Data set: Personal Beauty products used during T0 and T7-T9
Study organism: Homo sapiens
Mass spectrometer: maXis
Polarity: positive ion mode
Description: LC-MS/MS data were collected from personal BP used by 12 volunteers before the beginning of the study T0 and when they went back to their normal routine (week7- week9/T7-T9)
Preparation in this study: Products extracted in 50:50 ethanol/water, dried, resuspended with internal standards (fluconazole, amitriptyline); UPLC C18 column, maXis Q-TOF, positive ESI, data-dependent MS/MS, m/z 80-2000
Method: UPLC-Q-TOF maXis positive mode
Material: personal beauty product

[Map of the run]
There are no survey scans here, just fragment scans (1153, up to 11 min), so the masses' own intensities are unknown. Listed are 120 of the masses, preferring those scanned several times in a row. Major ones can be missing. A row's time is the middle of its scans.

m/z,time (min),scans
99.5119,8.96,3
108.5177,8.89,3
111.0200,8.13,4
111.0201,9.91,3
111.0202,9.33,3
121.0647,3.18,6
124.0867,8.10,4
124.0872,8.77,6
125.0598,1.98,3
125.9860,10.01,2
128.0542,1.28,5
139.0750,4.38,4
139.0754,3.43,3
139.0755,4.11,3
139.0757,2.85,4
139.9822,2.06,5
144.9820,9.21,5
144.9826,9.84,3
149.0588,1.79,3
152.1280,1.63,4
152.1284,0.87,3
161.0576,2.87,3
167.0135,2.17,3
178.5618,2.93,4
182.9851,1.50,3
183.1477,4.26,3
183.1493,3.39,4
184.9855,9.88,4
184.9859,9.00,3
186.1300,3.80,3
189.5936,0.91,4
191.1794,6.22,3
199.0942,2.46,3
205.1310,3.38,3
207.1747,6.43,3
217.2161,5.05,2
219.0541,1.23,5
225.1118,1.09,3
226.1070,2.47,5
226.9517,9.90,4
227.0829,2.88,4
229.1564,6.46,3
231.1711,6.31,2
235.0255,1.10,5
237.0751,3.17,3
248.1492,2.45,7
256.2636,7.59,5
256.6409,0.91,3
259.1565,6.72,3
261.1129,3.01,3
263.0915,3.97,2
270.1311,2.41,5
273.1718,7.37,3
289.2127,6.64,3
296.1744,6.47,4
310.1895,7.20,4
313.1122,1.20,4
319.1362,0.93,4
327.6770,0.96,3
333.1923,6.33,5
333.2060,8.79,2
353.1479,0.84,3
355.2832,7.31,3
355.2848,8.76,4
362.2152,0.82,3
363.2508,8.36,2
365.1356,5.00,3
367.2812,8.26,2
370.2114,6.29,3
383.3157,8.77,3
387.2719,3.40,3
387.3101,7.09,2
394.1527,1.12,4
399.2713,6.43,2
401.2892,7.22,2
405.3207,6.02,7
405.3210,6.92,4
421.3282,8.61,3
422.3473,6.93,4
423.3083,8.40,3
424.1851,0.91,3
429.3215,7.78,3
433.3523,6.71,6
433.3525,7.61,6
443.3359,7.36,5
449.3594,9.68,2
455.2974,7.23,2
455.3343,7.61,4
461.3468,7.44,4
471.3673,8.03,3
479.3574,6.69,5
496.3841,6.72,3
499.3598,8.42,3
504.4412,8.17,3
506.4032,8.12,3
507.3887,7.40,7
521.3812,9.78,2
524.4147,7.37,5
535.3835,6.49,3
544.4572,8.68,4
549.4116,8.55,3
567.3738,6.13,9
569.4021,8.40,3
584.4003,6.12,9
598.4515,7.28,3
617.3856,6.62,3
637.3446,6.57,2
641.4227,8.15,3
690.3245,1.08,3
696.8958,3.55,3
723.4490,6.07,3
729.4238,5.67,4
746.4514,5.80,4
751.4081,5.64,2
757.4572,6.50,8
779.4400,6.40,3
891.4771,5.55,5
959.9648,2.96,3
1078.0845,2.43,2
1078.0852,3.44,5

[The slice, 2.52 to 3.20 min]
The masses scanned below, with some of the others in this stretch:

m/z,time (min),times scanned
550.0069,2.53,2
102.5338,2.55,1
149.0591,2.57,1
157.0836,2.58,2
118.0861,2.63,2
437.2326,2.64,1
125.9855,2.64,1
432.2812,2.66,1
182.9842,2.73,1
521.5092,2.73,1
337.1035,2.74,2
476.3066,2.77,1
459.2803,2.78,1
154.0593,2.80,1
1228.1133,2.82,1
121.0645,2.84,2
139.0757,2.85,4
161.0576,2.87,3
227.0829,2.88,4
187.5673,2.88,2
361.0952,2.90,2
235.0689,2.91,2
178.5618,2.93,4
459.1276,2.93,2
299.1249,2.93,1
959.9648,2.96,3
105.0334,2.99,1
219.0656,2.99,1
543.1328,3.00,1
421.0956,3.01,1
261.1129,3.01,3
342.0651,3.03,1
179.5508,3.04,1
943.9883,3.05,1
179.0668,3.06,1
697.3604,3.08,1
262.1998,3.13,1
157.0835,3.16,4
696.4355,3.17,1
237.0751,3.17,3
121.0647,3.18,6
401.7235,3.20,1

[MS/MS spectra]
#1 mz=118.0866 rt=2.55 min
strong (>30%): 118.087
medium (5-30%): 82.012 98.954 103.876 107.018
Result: Best ion formula, uncertain: C5H12NO2+.

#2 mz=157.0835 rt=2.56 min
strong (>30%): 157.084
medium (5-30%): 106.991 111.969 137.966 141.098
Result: The ion is C6H14NaO3+. This ion alone may not settle the call.

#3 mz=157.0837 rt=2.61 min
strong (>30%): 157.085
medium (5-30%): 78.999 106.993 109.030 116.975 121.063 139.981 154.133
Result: The ion is C6H14NaO3+. This ion alone may not settle the call.

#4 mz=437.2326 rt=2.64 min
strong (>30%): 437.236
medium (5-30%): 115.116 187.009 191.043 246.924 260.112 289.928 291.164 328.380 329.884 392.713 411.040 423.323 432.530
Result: The ion is C18H38NaO10+. This ion alone may not settle the call. Some main peaks are unassigned, so the spectrum may be mixed.

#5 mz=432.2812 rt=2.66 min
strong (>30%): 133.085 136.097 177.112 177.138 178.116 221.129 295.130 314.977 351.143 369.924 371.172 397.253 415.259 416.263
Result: Low-mass fragments fit 136.097 C5H14NO3+.

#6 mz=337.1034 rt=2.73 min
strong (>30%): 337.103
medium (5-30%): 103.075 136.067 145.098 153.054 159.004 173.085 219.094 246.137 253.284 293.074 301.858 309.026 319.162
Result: Ranked ion formulas (unconfirmed): C15H17N2O7+, score 0.34.

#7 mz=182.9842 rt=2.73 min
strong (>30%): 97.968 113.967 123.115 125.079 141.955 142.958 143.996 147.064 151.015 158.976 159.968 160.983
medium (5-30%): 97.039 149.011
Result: Reads as inorganic or metal-containing ion. This scan alone may not settle the call.

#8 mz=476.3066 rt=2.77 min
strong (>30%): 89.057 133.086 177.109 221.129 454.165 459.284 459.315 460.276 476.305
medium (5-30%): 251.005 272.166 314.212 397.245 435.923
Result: Best ion formula, uncertain: C20H46NO11+.

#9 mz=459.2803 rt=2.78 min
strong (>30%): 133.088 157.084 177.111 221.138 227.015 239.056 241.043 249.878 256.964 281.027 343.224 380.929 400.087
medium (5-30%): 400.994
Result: The ion is C20H43O11+. This scan alone may not settle the call. Some main peaks are unassigned, so the spectrum may be mixed.

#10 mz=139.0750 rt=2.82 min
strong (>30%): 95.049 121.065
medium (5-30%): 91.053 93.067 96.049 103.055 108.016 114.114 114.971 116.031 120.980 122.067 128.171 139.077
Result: The ion is C8H11O2+. This scan alone may not settle the call.

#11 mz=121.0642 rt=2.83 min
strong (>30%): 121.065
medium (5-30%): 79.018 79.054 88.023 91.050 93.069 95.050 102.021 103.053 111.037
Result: The ion is C8H9O+.
Fragment ions: 121.065: precursor; 103.053: C8H7+ loss of H2O; 95.050: C6H7O+ loss of C2H2; 93.069: C7H9+ loss of CO; 79.054: C6H7+ loss of C2H2O; 79.018: C5H3O+ loss of C3H6

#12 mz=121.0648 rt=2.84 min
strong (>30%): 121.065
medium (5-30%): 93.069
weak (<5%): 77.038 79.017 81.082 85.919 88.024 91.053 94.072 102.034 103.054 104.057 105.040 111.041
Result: The ion is C8H9O+.
Fragment ions: 121.065: precursor; 103.054: C8H7+ loss of H2O; 93.069: C7H9+ loss of CO; 91.053: C7H7+ loss of CH2O; 79.017: C5H3O+ loss of C3H6; 77.038: C6H5+ loss of C2H4O

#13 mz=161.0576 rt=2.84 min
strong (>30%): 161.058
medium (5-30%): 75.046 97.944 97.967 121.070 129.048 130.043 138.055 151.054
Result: The ion is C8H10NaO2+. This ion alone may not settle the call.

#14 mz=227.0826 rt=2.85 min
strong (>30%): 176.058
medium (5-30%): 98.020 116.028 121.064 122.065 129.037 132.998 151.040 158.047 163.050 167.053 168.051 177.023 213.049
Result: Ranked ion formulas (unconfirmed): C13H11N2O2+, score 0.23.

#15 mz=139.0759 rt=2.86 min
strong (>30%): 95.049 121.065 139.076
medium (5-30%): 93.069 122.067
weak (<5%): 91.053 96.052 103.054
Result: The ion is C8H11O2+.
Fragment ions: 139.076: precursor; 121.065: C8H9O+ loss of H2O; 95.049: C6H7O+ loss of C2H4O; 93.069: C7H9+ loss of CH2O2; 91.053: C7H7+ loss of CH4O2

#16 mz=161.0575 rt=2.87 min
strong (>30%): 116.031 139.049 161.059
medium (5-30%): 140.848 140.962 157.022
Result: The ion is C8H10NaO2+. This ion alone may not settle the call. Some main peaks are unassigned, so the spectrum may be mixed.

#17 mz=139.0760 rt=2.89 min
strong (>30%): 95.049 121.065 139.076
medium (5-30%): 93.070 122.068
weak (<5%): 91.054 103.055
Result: C8H11O2+; most likely C8H10O2 as [M+H]+. No structure assigned.
Fragment ions: 139.076: precursor; 121.065: C8H9O+ loss of H2O; 95.049: C6H7O+ loss of C2H4O; 93.070: C7H9+ loss of CH2O2; 91.054: C7H7+ loss of CH4O2

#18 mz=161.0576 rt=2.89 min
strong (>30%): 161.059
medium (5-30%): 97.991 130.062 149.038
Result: Appears at about the same time as scan 17, and the two masses fit one molecule, C8H10O2, as [M+H]+ there and [M+Na]+ here. The ion is then C8H10NaO2+.

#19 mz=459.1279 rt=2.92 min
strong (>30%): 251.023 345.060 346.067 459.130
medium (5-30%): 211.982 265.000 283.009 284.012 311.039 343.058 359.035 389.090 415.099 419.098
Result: Ranked ion formulas (unconfirmed): C17H24N4O9P+, score 0.14.

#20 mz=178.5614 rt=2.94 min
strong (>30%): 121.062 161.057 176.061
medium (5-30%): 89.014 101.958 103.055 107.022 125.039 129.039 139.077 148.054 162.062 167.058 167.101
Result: No annotation.

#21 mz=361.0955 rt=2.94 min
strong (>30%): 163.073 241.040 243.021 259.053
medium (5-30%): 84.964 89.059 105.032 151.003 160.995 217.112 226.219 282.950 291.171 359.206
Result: Low-mass fragments fit 89.059 C4H9O2+. Possible markers: 89.059 (polyethylene glycol unit).

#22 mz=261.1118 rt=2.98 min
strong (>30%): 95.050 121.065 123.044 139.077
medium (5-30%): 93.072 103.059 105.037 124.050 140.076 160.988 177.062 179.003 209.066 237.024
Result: C15H17O4+; most likely C15H16O4 as [M+H]+. No structure assigned.

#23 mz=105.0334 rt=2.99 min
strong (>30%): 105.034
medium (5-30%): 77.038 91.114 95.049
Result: Best ion formula, uncertain: C7H5O+.

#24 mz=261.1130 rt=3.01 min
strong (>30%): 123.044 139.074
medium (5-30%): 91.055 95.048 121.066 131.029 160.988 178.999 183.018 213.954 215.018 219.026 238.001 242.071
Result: C15H17O4+; most likely C15H16O4 as [M+H]+. No structure assigned.
Fragment ions: 139.074: C8H11O2+; 123.044: C7H7O2+; 121.066: C8H9O+; 95.048: C6H7O+; 91.055: C7H7+

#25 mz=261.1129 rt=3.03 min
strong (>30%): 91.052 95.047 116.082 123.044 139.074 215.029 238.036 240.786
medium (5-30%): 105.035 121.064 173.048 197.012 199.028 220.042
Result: Best ion formula, uncertain: C15H17O4+. Some main peaks are unassigned, so the spectrum may be mixed.

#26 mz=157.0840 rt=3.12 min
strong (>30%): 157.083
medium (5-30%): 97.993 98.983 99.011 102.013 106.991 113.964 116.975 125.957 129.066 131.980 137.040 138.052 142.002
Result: Best ion formula, uncertain: C6H14NaO3+. This ion alone may not settle the call.

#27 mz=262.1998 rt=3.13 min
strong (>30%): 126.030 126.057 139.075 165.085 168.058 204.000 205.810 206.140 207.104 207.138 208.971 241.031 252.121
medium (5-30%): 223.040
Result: Best ion formula, uncertain: C13H28NO4+. This ion alone may not settle the call. Some main peaks are unassigned, so the spectrum may be mixed.

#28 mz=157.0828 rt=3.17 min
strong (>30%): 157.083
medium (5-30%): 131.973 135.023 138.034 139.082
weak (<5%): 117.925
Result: Best ion formula, uncertain: C6H14NaO3+. This ion alone may not settle the call.

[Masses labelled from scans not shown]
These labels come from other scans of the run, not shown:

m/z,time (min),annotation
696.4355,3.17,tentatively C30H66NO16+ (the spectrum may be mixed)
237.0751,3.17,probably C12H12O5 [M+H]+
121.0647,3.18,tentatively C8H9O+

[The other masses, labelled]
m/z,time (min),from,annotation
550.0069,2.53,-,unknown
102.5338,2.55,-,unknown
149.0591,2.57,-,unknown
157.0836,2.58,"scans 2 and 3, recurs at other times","probably C6H14NaO3+ (perhaps background, or a peak's tail)"
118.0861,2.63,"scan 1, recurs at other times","tentatively C5H12NO2+ (perhaps background, or a peak's tail)"
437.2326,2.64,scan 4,probably C18H38NaO10+ (the spectrum may be mixed)
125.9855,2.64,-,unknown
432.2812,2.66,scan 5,unknown
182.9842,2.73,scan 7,probably an inorganic or metal-containing ion
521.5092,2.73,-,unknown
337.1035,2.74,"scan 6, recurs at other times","unknown (perhaps background, or a peak's tail)"
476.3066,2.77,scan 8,tentatively C20H46NO11+
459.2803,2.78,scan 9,probably C20H43O11+ (the spectrum may be mixed)
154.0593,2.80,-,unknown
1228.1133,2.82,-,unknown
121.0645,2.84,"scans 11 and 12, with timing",probably [M+H-H2O]+ of the molecule that gives 139.0757 (C8H10O2)
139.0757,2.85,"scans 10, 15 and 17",probably C8H10O2 [M+H]+
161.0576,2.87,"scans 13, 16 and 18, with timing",probably [M+Na]+ of the molecule that gives 139.0757 (C8H10O2)
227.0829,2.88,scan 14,unknown
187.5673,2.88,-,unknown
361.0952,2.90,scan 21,unknown
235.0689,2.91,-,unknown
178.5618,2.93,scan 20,unknown
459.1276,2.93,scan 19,unknown
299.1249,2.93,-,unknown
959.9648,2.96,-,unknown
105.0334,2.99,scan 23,tentatively C7H5O+
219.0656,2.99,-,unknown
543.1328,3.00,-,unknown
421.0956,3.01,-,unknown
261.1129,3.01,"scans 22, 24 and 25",probably C15H16O4 [M+H]+
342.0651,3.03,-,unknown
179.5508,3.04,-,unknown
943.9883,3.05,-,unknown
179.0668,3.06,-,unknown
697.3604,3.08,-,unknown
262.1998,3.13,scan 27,tentatively C13H28NO4+ (the spectrum may be mixed)
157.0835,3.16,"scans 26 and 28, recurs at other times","tentatively C6H14NaO3+ (perhaps background, or a peak's tail)"
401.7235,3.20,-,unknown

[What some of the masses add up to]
- At 2.85 min, 3 masses probably come from one molecule, C8H10O2: 139.0757 [M+H]+, 161.0576 [M+Na]+ and 121.0645 [M+H-H2O]+.